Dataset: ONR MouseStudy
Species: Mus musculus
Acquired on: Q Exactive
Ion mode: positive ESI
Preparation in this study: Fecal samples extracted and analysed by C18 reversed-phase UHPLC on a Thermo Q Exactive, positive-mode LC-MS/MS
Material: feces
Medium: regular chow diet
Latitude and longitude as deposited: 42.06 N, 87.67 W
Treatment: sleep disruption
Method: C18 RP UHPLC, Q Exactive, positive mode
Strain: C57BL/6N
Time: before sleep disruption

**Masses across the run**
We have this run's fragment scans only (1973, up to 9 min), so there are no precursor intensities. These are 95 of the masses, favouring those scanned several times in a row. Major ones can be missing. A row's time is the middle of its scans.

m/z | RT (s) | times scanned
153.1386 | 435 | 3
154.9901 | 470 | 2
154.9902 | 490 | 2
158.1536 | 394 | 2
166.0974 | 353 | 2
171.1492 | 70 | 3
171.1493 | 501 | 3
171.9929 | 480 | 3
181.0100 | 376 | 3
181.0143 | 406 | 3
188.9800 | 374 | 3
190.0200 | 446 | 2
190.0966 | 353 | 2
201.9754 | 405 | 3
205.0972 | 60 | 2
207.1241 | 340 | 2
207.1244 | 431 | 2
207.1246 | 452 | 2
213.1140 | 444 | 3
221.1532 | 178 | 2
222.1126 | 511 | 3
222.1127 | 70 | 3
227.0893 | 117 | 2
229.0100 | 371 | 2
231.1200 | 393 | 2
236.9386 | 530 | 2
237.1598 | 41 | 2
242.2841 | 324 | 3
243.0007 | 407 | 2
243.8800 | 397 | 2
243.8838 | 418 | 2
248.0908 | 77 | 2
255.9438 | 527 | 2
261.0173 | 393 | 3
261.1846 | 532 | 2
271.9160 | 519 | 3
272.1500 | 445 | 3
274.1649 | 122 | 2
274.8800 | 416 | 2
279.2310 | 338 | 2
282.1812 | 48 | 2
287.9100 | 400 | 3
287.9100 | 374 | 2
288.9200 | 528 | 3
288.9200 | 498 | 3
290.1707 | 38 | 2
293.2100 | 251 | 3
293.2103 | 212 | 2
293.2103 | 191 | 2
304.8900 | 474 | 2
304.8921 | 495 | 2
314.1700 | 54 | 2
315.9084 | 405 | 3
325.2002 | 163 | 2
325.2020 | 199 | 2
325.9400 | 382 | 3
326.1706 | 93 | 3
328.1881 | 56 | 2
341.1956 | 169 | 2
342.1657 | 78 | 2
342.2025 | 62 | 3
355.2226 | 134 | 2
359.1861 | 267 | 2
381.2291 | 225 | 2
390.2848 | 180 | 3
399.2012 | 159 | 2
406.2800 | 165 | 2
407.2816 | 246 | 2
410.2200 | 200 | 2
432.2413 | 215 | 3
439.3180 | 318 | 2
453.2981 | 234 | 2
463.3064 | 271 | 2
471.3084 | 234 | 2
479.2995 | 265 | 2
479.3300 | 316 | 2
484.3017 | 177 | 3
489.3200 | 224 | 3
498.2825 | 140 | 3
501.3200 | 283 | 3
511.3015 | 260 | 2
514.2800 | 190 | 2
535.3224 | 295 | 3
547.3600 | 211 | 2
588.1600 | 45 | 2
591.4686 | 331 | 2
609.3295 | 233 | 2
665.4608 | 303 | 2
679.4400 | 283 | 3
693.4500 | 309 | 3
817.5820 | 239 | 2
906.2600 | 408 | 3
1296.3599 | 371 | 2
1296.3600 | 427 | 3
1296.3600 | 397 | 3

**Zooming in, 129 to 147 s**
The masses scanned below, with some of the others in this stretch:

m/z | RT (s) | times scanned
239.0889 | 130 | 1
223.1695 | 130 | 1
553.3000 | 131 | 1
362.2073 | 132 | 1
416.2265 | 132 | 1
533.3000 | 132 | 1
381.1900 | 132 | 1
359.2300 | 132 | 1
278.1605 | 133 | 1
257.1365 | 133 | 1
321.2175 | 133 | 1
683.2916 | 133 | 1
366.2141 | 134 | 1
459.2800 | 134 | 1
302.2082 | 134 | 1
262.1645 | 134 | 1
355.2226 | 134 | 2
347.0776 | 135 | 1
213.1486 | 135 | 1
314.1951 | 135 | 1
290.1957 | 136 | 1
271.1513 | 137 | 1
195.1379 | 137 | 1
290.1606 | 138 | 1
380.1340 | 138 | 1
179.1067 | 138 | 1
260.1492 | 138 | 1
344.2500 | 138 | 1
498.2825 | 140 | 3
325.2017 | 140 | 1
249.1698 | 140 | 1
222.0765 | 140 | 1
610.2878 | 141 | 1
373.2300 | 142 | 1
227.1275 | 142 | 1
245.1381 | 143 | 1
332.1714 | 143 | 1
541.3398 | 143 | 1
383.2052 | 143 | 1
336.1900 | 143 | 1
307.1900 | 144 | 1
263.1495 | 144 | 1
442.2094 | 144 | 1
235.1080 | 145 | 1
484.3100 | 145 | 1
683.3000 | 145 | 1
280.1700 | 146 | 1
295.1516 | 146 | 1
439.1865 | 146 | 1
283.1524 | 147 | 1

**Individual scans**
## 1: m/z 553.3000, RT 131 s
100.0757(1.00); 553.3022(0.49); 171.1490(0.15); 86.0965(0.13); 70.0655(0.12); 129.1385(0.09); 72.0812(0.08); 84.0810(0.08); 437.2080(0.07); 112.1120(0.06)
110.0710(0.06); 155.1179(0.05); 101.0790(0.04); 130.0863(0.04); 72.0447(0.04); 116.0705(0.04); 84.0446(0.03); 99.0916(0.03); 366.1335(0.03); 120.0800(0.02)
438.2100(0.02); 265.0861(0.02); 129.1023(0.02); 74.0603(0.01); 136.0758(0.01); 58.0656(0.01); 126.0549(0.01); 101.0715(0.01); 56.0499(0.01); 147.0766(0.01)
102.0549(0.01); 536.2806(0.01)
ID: Small ions: 129.1385 C7H17N2+, 112.1120 C7H14N+, 110.0710 C5H8N3+, 86.0965 C5H12N+, 84.0810 C5H10N+, 72.0812 C4H10N+, 70.0655 C4H8N+. Formula: undetermined. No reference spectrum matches.

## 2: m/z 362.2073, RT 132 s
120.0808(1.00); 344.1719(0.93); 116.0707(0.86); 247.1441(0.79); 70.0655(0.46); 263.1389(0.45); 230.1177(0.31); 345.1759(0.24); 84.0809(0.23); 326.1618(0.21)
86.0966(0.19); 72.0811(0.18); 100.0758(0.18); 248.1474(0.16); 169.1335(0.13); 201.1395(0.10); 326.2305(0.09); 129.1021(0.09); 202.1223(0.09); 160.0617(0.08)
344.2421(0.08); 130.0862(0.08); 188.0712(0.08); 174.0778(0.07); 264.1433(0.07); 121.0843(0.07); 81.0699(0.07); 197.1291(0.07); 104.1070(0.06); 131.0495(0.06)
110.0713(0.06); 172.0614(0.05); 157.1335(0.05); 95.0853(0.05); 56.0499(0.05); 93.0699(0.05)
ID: C19H28N3O4+; most likely C19H27N3O4 as [M+H]+. No structure assigned. Estimated probability 0.98. Class: Carboxylic acids and derivatives.
Peak assignments:
- m/z 56.0499 C3H6N+
- m/z 70.0655 C4H8N+
- m/z 72.0811 C4H10N+
- m/z 81.0699 C6H9+
- m/z 84.0809 C5H10N+
- m/z 86.0966 C5H12N+
- m/z 93.0699 C7H9+
- m/z 95.0853 C7H11+
- m/z 100.0758 C5H10NO+
- m/z 104.1070 C5H14NO+
- m/z 110.0713 C5H8N3+
- m/z 116.0707 C5H10NO2+
- m/z 120.0808 C8H10N+
- m/z 129.1021 C6H13N2O+
- m/z 130.0862 C6H12NO2+
- m/z 131.0495 C9H7O+
- m/z 157.1335 C8H17N2O+
- m/z 169.1335 C9H17N2O+
- m/z 172.0614 C7H10NO4+
- m/z 188.0712 C11H10NO2+
- m/z 197.1291 C10H17N2O2+
- m/z 201.1395 C13H17N2+
- m/z 202.1223 C13H16NO+
- m/z 230.1177 C14H16NO2+
- m/z 247.1441 C14H19N2O2+
- m/z 263.1389 C14H19N2O3+
- m/z 326.1618 C19H22N2O3+•
- m/z 344.1719 C19H24N2O4+•

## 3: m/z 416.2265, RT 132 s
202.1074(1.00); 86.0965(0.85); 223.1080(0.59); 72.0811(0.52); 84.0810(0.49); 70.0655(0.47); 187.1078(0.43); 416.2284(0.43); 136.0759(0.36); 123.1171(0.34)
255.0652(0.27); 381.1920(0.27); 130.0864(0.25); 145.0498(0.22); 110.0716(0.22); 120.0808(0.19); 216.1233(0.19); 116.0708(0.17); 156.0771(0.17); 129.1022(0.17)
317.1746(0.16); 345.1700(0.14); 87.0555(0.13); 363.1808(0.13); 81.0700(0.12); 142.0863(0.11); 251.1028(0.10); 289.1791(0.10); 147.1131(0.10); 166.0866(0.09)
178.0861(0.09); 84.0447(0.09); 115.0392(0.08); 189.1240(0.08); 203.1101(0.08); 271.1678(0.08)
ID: Best ion formula, uncertain: C21H30N5O4+. A better scan would help confirm this. Estimated probability 0.61.
Peak assignments:
- m/z 70.0655 C4H8N+
- m/z 72.0811 C4H10N+
- m/z 81.0700 C6H9+
- m/z 84.0447 C4H6NO+
- m/z 84.0810 C5H10N+
- m/z 86.0965 C5H12N+
- m/z 87.0555 C3H7N2O+
- m/z 110.0716 C5H8N3+
- m/z 115.0392 C5H7O3+
- m/z 116.0708 C5H10NO2+
- m/z 120.0808 C8H10N+
- m/z 123.1171 C9H15+
- m/z 129.1022 C6H13N2O+
- m/z 130.0864 C6H12NO2+
- m/z 136.0759 C8H10NO+
- m/z 142.0863 C7H12NO2+
- m/z 145.0498 C6H9O4+
- m/z 147.1131 C6H15N2O2+
- m/z 156.0771 C6H10N3O2+
- m/z 166.0866 C9H12NO2+
- m/z 178.0861 C10H12NO2+
- m/z 187.1078 C8H15N2O3+
- m/z 189.1240 C8H17N2O3+
- m/z 202.1074 C9H16NO4+
- m/z 223.1080 C11H15N2O3+
- m/z 251.1028 C12H15N2O4+
- m/z 255.0652 C15H11O4+
- m/z 289.1791 C18H25O3+
- m/z 345.1700 C21H21N4O+
- m/z 363.1808 C21H23N4O2+
- m/z 381.1920 C21H25N4O3+
- m/z 416.2284 C21H30N5O4+ precursor

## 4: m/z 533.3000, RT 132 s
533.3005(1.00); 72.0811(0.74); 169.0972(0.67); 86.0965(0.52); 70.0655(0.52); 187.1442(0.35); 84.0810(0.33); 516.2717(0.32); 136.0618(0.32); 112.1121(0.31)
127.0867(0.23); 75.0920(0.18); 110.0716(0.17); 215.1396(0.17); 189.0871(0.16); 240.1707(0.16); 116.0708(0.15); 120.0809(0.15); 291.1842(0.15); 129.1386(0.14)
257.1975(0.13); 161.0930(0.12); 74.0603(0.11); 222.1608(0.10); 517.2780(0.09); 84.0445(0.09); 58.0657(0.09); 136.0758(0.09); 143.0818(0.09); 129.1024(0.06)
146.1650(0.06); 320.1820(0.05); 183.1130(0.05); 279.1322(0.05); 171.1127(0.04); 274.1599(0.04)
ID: Neutral losses: NH3 to 516.2717. Ranked ion formulas (unconfirmed): C32H41N2O5+ 0.64; C22H39F2N8O5+ 0.32. If C32H41N2O5+: fragment formulas: 516.2717 C32H38NO5+, 291.1842 C20H23N2+, 279.1322 C14H19N2O4+, 274.1599 C20H20N+, 215.1396 C10H19N2O3+, 189.0871 C7H13N2O4+, 187.1442 C9H19N2O2+, 183.1130 C9H15N2O2+, 171.1127 C8H15N2O2+, 169.0972 C8H13N2O2+, 161.0930 C6H13N2O3+, 143.0818 C6H11N2O2+, 136.0758 C8H10NO+, 129.1386 C7H17N2+, 129.1024 C6H13N2O+, 127.0867 C6H11N2O+, 120.0809 C8H10N+, 116.0708 C5H10NO2+, 112.1121 C7H14N+, 86.0965 C5H12N+, 84.0810 C5H10N+, 84.0445 C4H6NO+, 75.0920 C3H11N2+, 74.0603 C3H8NO+, 72.0811 C4H10N+, 70.0655 C4H8N+, 58.0657 C3H8N+. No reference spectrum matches.

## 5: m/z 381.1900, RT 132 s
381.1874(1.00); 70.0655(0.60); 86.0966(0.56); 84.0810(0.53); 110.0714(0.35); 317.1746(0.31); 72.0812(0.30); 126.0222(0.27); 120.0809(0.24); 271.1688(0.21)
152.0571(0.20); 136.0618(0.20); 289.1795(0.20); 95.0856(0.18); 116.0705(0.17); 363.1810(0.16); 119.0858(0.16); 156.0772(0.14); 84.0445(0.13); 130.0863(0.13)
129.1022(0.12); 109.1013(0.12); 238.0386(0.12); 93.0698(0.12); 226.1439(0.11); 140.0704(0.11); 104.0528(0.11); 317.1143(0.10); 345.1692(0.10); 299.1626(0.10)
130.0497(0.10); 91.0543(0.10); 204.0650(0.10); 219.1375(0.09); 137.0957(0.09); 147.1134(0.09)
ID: Neutral losses: H2O to 363.1810, 2 H2O to 345.1692, CH2O2 + H2O to 317.1746, C6H10O5 to 219.1375. Small ions: 130.0497 C5H8NO3+, 120.0809 C8H10N+, 119.0858 C9H11+, 116.0705 C5H10NO2+, 109.1013 C8H13+, 95.0856 C7H11+, 93.0698 C7H9+, 91.0543 C7H7+, 86.0966 C5H12N+, 84.0810 C5H10N+, 84.0445 C4H6NO+, 72.0812 C4H10N+, 70.0655 C4H8N+. Commonly read as 120.0809 (phenylalanine immonium), 91.0543 (benzyl or tropylium), 86.0966 (leucine or isoleucine immonium), though other structures fit. Formula: undetermined. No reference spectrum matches.

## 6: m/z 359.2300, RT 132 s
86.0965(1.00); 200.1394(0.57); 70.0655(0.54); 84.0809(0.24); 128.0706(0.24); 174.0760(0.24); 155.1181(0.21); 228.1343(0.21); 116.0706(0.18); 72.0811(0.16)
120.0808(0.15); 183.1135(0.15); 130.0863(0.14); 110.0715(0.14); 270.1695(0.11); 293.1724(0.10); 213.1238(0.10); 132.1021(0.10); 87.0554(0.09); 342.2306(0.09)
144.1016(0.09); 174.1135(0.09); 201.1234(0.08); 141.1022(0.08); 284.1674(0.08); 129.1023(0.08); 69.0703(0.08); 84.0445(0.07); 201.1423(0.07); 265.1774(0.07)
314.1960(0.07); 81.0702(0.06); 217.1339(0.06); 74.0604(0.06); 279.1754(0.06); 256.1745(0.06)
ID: Tentatively Asn-Leu-Ile, CCC(C)C(NC(=O)C(CC(C)C)NC(=O)C(N)CC(N)=O)C(=O)O or a related isomer (C16H30N4O5, [M+H]+). A better scan would help confirm this. Estimated probability 0.51.
Peak assignments:
- m/z 69.0703 C5H9+
- m/z 70.0655 C4H8N+
- m/z 72.0811 C4H10N+
- m/z 74.0604 C3H8NO+
- m/z 81.0702 C6H9+
- m/z 84.0445 C4H6NO+
- m/z 84.0809 C5H10N+
- m/z 86.0965 C5H12N+
- m/z 87.0554 C3H7N2O+
- m/z 110.0715 C5H8N3+
- m/z 116.0706 C5H10NO2+
- m/z 120.0808 C8H10N+
- m/z 128.0706 C6H10NO2+
- m/z 129.1023 C6H13N2O+
- m/z 130.0863 C6H12NO2+
- m/z 132.1021 C6H14NO2+
- m/z 141.1022 C7H13N2O+
- m/z 144.1016 C7H14NO2+
- m/z 155.1181 C8H15N2O+
- m/z 174.0760 C7H12NO4+
- m/z 174.1135 C8H16NO3+
- m/z 183.1135 C9H15N2O2+
- m/z 200.1394 C9H18N3O2+
- m/z 201.1234 C9H17N2O3+
- m/z 213.1238 C10H17N2O3+
- m/z 217.1339 C13H17N2O+
- m/z 228.1343 C10H18N3O3+
- m/z 265.1774 C11H25N2O5+
- m/z 270.1695 C14H24NO4+
- m/z 293.1724 C15H23N3O3+•

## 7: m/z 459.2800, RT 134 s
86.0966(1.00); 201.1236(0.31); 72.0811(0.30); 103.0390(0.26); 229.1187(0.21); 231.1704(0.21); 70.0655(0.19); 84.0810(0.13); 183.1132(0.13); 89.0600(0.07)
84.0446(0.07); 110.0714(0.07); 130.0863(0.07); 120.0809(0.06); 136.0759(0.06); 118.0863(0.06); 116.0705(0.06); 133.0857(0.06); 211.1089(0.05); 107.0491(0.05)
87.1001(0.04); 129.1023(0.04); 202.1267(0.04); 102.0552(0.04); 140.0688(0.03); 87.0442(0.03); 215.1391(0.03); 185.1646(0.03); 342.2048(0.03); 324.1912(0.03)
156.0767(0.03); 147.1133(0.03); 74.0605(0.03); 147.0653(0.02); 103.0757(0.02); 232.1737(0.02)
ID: C21H39N4O7+; most likely C21H38N4O7 as [M+H]+. No structure assigned. Estimated probability 0.99.
Peak assignments:
- m/z 70.0655 C4H8N+
- m/z 72.0811 C4H10N+
- m/z 84.0446 C4H6NO+
- m/z 84.0810 C5H10N+
- m/z 86.0966 C5H12N+
- m/z 89.0600 C4H9O2+
- m/z 103.0390 C4H7O3+
- m/z 107.0491 C7H7O+
- m/z 110.0714 C5H8N3+
- m/z 116.0705 C5H10NO2+
- m/z 118.0863 C5H12NO2+
- m/z 120.0809 C8H10N+
- m/z 129.1023 C6H13N2O+
- m/z 130.0863 C6H12NO2+
- m/z 136.0759 C8H10NO+
- m/z 183.1132 C9H15N2O2+
- m/z 201.1236 C9H17N2O3+
- m/z 211.1089 C10H15N2O3+
- m/z 229.1187 C10H17N2O4+
- m/z 231.1704 C11H23N2O3+
Possible structures for C21H38N4O7 [M+H]+ (probability):
- CC(C)CC(NC(=O)C(NC(=O)C(N)CCC(=O)O)C(C)C)C(=O)NC(C(=O)O)C(C)C (in silico) 16%
- other 84%

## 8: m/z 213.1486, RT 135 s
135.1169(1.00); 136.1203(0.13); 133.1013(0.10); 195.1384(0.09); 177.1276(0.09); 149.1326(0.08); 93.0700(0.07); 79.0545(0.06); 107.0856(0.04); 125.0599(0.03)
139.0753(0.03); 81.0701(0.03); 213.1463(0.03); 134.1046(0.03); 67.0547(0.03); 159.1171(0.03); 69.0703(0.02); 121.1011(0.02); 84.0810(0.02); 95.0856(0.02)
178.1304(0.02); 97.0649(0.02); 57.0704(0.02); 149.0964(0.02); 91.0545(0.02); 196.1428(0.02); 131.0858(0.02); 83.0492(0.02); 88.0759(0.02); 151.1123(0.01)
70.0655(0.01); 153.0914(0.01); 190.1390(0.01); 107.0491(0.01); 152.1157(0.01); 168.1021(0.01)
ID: Composition C12H21O3+; not identified further. Estimated probability 1.00.
Peak assignments:
- m/z 79.0545 C6H7+
- m/z 93.0700 C7H9+
- m/z 135.1169 C10H15+
- m/z 149.1326 C11H17+
- m/z 177.1276 C12H17O+
- m/z 195.1384 C12H19O2+
- m/z 213.1463 C12H21O3+ precursor

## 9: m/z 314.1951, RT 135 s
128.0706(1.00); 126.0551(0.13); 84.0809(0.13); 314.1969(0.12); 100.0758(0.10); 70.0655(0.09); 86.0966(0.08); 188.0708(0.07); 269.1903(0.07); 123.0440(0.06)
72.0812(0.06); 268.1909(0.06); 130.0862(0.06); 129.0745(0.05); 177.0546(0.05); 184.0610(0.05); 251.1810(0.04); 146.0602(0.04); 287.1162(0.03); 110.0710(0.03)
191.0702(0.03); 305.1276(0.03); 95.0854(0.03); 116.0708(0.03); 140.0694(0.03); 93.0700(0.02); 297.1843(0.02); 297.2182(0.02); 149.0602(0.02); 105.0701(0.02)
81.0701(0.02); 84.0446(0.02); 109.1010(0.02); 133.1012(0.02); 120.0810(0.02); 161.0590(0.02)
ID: Composition C16H28NO5+; not identified further. Estimated probability 0.99.
Peak assignments:
- m/z 70.0655 C4H8N+
- m/z 72.0812 C4H10N+
- m/z 84.0809 C5H10N+
- m/z 86.0966 C5H12N+
- m/z 100.0758 C5H10NO+
- m/z 123.0440 C7H7O2+
- m/z 126.0551 C6H8NO2+
- m/z 128.0706 C6H10NO2+
- m/z 130.0862 C6H12NO2+
- m/z 184.0610 C8H10NO4+
- m/z 268.1909 C15H26NO3+
- m/z 314.1969 C16H28NO5+ precursor

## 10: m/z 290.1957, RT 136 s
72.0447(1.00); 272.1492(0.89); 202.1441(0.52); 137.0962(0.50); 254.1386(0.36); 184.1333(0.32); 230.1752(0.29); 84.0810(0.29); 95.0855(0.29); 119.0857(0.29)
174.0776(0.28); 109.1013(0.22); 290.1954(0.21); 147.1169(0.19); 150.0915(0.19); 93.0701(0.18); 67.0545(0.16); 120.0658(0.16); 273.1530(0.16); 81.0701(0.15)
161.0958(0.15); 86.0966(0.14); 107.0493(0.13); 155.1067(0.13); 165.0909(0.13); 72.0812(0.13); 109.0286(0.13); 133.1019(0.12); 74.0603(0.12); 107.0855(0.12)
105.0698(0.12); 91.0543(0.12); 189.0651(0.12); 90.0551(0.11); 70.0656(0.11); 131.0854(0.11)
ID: Composition C14H28NO5+; not identified further. This ion alone may not settle the call. Estimated probability 0.92.
Peak assignments:
- m/z 67.0545 C5H7+
- m/z 70.0656 C4H8N+
- m/z 72.0447 C3H6NO+
- m/z 72.0812 C4H10N+
- m/z 74.0603 C3H8NO+
- m/z 81.0701 C6H9+
- m/z 84.0810 C5H10N+
- m/z 86.0966 C5H12N+
- m/z 90.0551 C3H8NO2+
- m/z 91.0543 C7H7+
- m/z 93.0701 C7H9+
- m/z 95.0855 C7H11+
- m/z 105.0698 C8H9+
- m/z 107.0493 C7H7O+
- m/z 107.0855 C8H11+
- m/z 109.0286 C6H5O2+
- m/z 109.1013 C8H13+
- m/z 119.0857 C9H11+
- m/z 120.0658 C4H10NO3+
- m/z 131.0854 C10H11+
- m/z 137.0962 C9H13O+
- m/z 147.1169 C11H15+
- m/z 150.0915 C9H12NO+
- m/z 155.1067 C9H15O2+
- m/z 161.0958 C11H13O+
- m/z 184.1333 C10H18NO2+
- m/z 202.1441 C10H20NO3+
- m/z 230.1752 C12H24NO3+
- m/z 290.1954 C14H28NO5+ precursor

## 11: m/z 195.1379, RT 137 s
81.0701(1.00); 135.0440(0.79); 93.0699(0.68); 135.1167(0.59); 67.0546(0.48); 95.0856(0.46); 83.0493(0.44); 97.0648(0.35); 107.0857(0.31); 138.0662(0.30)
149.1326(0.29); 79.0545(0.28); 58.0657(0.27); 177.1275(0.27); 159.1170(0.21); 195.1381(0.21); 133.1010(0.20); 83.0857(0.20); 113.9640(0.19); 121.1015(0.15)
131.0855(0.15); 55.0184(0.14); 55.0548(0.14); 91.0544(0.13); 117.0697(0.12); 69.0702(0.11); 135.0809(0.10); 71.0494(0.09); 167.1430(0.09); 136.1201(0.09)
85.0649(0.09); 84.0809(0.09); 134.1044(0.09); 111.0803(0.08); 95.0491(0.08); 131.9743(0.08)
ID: Composition C12H19O2+; not identified further. Estimated probability 1.00.
Peak assignments:
- m/z 55.0184 C3H3O+
- m/z 55.0548 C4H7+
- m/z 67.0546 C5H7+
- m/z 69.0702 C5H9+
- m/z 71.0494 C4H7O+
- m/z 79.0545 C6H7+
- m/z 81.0701 C6H9+
- m/z 83.0493 C5H7O+
- m/z 83.0857 C6H11+
- m/z 85.0649 C5H9O+
- m/z 91.0544 C7H7+
- m/z 93.0699 C7H9+
- m/z 95.0491 C6H7O+
- m/z 95.0856 C7H11+
- m/z 97.0648 C6H9O+
- m/z 107.0857 C8H11+
- m/z 111.0803 C7H11O+
- m/z 117.0697 C9H9+
- m/z 131.0855 C10H11+
- m/z 135.0809 C9H11O+
- m/z 135.1167 C10H15+
- m/z 149.1326 C11H17+
- m/z 159.1170 C12H15+
- m/z 167.1430 C11H19O+
- m/z 177.1275 C12H17O+
- m/z 195.1381 C12H19O2+ precursor

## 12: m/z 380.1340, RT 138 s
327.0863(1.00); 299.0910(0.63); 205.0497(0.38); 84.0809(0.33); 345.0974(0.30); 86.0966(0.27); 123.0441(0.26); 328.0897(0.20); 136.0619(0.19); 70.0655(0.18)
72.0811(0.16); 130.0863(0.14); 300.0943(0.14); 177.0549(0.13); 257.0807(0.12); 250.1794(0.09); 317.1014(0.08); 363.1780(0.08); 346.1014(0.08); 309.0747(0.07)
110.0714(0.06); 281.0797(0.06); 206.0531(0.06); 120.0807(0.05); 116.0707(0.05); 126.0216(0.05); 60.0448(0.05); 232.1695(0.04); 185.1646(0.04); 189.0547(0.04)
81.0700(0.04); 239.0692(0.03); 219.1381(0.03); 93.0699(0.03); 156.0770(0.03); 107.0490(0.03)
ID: Composition C18H22NO8+; not identified further. Estimated probability 0.97.
Peak assignments:
- m/z 123.0441 C7H7O2+
- m/z 177.0549 C10H9O3+
- m/z 189.0547 C11H9O3+
- m/z 205.0497 C11H9O4+
- m/z 257.0807 C15H13O4+
- m/z 281.0797 C17H13O4+
- m/z 299.0910 C17H15O5+
- m/z 309.0747 C18H13O5+
- m/z 317.1014 C17H17O6+
- m/z 327.0863 C18H15O6+
- m/z 345.0974 C18H17O7+

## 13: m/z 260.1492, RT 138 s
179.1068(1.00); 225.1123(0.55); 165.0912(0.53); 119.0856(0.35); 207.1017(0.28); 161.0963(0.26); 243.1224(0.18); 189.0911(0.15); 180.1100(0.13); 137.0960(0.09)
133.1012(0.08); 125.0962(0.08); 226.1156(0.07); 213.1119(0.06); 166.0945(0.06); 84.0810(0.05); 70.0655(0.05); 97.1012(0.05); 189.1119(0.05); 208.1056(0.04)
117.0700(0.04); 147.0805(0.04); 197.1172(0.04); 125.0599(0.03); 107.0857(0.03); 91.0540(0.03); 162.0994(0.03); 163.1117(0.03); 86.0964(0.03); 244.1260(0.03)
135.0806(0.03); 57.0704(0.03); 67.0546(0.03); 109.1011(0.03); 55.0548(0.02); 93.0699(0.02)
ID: Composition C12H22NO5+; not identified further. Estimated probability 1.00.
Peak assignments:
- m/z 97.1012 C7H13+
- m/z 119.0856 C9H11+
- m/z 125.0962 C8H13O+
- m/z 137.0960 C9H13O+
- m/z 161.0963 C11H13O+
- m/z 165.0912 C10H13O2+
- m/z 179.1068 C11H15O2+
- m/z 189.0911 C12H13O2+
- m/z 189.1119 C9H17O4+
- m/z 207.1017 C12H15O3+
- m/z 213.1119 C11H17O4+
- m/z 225.1123 C12H17O4+
- m/z 243.1224 C12H19O5+

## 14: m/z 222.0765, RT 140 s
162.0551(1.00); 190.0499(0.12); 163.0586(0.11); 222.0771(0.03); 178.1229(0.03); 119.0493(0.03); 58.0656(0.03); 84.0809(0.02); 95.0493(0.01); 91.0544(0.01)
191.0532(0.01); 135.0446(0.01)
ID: C11H12NO4+; most likely C11H11NO4 as [M+H]+. No structure assigned. Estimated probability 0.96.
Peak assignments:
- m/z 162.0551 C9H8NO2+
- m/z 190.0499 C10H8NO3+
- m/z 222.0771 C11H12NO4+ precursor
Possible structures for C11H11NO4 [M+H]+ (probability):
- Methyl 5-hydroxyoxindole-3-acetate, COC(=O)CC1C(=O)Nc2ccc(O)cc21 12%
- other 88%

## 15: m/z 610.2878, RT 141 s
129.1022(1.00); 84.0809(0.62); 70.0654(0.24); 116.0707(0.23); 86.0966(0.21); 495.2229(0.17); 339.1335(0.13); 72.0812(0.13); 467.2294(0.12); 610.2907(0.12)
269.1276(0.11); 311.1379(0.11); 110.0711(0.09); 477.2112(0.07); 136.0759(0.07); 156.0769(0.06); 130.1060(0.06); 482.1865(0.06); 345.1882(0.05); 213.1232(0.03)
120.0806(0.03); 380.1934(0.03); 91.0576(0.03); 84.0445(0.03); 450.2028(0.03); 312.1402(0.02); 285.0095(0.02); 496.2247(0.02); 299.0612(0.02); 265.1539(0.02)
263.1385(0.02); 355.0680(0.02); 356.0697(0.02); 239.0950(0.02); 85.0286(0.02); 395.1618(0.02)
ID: C31H40N5O8+; most likely C31H39N5O8 as [M+H]+. No structure assigned. Estimated probability 0.97.
Peak assignments:
- m/z 70.0654 C4H8N+
- m/z 72.0812 C4H10N+
- m/z 84.0809 C5H10N+
- m/z 86.0966 C5H12N+
- m/z 110.0711 C5H8N3+
- m/z 116.0707 C5H10NO2+
- m/z 129.1022 C6H13N2O+
- m/z 136.0759 C8H10NO+
- m/z 156.0769 C6H10N3O2+
- m/z 269.1276 C16H17N2O2+
- m/z 311.1379 C18H19N2O3+
- m/z 339.1335 C19H19N2O4+
- m/z 467.2294 C25H31N4O5+
- m/z 477.2112 C26H29N4O5+
- m/z 495.2229 C26H31N4O6+
- m/z 610.2907 C31H40N5O8+ precursor

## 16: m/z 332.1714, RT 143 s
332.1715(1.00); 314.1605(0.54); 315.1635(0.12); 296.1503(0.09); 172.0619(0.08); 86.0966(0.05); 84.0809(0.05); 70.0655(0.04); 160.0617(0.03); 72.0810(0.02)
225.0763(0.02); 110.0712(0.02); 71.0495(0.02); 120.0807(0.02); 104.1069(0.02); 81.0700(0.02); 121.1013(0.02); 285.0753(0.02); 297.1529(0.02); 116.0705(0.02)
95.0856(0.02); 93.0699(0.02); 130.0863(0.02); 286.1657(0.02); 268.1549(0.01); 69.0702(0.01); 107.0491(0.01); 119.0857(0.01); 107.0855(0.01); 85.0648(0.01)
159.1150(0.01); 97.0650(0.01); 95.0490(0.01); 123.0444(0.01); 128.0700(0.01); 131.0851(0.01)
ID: Level 4: C16H21N5O3 | [M+H]+.
Peak assignments:
- m/z 70.0655 C4H8N+
- m/z 72.0810 C4H10N+
- m/z 84.0809 C5H10N+
- m/z 86.0966 C5H12N+
- m/z 160.0617 C7H6N5+
- m/z 172.0619 C8H6N5+
- m/z 296.1503 C16H18N5O+
- m/z 314.1605 C16H20N5O2+
- m/z 332.1715 C16H22N5O3+ precursor

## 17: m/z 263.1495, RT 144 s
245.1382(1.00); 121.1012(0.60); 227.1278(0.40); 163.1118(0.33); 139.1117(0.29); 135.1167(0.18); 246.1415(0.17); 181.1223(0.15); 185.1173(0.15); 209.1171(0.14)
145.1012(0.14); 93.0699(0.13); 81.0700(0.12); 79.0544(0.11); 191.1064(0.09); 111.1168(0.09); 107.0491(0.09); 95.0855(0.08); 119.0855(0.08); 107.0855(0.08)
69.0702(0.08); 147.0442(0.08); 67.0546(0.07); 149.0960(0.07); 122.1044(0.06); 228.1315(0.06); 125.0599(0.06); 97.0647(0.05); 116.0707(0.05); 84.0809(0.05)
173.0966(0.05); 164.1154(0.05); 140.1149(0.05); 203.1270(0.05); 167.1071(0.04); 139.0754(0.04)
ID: C12H23O6+; most likely C12H22O6 as [M+H]+. No structure assigned. Estimated probability 0.99.
Peak assignments:
- m/z 67.0546 C5H7+
- m/z 69.0702 C5H9+
- m/z 79.0544 C6H7+
- m/z 81.0700 C6H9+
- m/z 93.0699 C7H9+
- m/z 95.0855 C7H11+
- m/z 97.0647 C6H9O+
- m/z 107.0491 C7H7O+
- m/z 107.0855 C8H11+
- m/z 111.1168 C8H15+
- m/z 119.0855 C9H11+
- m/z 125.0599 C7H9O2+
- m/z 135.1167 C10H15+
- m/z 139.0754 C8H11O2+
- m/z 139.1117 C9H15O+
- m/z 145.1012 C11H13+
- m/z 147.0442 C9H7O2+
- m/z 149.0960 C10H13O+
- m/z 163.1118 C11H15O+
- m/z 167.1071 C10H15O2+
- m/z 173.0966 C12H13O+
- m/z 181.1223 C11H17O2+
- m/z 185.1173 C10H17O3+
- m/z 191.1064 C12H15O2+
- m/z 203.1270 C10H19O4+
- m/z 209.1171 C12H17O3+
- m/z 227.1278 C12H19O4+
- m/z 245.1382 C12H21O5+

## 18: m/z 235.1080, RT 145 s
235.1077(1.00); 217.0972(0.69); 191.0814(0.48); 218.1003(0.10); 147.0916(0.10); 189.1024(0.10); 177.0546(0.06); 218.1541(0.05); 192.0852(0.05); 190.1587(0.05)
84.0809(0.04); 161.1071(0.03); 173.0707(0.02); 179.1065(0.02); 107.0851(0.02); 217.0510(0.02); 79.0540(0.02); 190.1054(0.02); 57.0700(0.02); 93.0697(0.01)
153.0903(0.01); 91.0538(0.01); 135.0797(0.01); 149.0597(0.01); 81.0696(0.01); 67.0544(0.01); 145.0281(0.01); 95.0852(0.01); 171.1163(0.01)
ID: Composition C12H15N2O3+; not identified further. Estimated probability 1.00.
Peak assignments:
- m/z 84.0809 C5H10N+
- m/z 147.0916 C9H11N2+
- m/z 161.1071 C10H13N2+
- m/z 177.0546 C10H9O3+
- m/z 189.1024 C11H13N2O+
- m/z 191.0814 C10H11N2O2+
- m/z 217.0972 C12H13N2O2+
- m/z 235.1077 C12H15N2O3+ precursor

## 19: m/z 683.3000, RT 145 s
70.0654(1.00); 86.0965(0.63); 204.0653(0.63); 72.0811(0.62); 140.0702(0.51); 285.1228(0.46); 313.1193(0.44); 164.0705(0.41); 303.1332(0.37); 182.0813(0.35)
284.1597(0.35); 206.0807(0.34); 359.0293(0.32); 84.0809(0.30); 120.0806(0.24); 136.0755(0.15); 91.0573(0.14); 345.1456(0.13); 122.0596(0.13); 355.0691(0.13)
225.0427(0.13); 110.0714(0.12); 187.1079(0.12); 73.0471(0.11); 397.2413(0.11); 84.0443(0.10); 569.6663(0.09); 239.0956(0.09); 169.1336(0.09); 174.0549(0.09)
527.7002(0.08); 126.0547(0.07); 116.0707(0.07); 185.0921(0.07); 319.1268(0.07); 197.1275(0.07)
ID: Formula only (level 4): ion C24H51N4O16S+; adduct uncertain.
Peak assignments:
- m/z 70.0654 C4H8N+
- m/z 72.0811 C4H10N+
- m/z 84.0443 C4H6NO+
- m/z 84.0809 C5H10N+
- m/z 86.0965 C5H12N+
- m/z 91.0573 C4H11S+
- m/z 110.0714 C5H8N3+
- m/z 116.0707 C5H10NO2+
- m/z 120.0806 C8H10N+
- m/z 122.0596 C7H8NO+
- m/z 126.0547 C6H8NO2+
- m/z 136.0755 C8H10NO+
- m/z 140.0702 C7H10NO2+
- m/z 164.0705 C9H10NO2+
- m/z 169.1336 C9H17N2O+
- m/z 174.0549 C10H8NO2+
- m/z 182.0813 C9H12NO3+
- m/z 185.0921 C8H13N2O3+
- m/z 187.1079 C8H15N2O3+
- m/z 197.1275 C10H17N2O2+
- m/z 204.0653 C11H10NO3+
- m/z 206.0807 C11H12NO3+
- m/z 284.1597 C13H22N3O4+

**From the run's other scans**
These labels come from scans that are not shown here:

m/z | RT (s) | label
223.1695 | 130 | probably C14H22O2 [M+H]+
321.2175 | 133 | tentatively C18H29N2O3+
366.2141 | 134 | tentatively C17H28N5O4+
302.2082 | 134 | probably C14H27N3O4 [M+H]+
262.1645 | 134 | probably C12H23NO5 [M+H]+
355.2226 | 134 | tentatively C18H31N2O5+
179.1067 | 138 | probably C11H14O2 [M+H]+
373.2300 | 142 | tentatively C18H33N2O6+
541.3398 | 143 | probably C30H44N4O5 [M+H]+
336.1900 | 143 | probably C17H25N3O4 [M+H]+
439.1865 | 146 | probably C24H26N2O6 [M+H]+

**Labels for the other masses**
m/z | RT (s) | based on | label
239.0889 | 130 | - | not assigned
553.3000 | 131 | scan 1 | not assigned
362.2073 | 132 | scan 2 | probably C19H27N3O4 [M+H]+
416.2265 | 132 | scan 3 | tentatively C21H30N5O4+
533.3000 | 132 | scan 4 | not assigned
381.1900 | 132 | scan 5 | not assigned
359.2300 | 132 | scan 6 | tentatively Asn-Leu-Ile or an isomer, C16H30N4O5 [M+H]+
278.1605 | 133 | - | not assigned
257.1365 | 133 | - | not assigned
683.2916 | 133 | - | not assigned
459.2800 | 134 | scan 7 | probably C21H38N4O7 [M+H]+
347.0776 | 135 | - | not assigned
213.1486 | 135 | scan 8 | C12H21O3+
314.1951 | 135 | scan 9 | C16H28NO5+
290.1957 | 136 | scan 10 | probably C14H28NO5+
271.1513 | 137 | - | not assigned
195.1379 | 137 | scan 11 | C12H19O2+
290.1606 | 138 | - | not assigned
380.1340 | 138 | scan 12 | C18H22NO8+
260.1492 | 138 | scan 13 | C12H22NO5+
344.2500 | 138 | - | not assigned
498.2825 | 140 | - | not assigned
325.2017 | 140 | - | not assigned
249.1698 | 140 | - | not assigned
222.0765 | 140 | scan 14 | probably C11H11NO4 [M+H]+
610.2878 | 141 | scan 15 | probably C31H39N5O8 [M+H]+
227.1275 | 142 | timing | probably [M+H-2H2O]+ of the molecule that gives 263.1495 (C12H22O6)
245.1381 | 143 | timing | probably [M+H-H2O]+ of the molecule that gives 263.1495 (C12H22O6)
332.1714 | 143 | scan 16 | probably C16H21N5O3 [M+H]+
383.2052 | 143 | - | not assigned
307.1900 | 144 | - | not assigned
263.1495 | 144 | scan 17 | probably C12H22O6 [M+H]+
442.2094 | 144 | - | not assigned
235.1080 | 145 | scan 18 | C12H15N2O3+
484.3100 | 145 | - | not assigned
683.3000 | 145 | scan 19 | C24H51N4O16S+
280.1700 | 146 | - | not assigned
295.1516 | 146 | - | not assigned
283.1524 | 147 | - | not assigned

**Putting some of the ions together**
- At 144 s, 3 masses probably come from one molecule, C12H22O6: 263.1495 [M+H]+, 245.1381 [M+H-H2O]+ and 227.1275 [M+H-2H2O]+.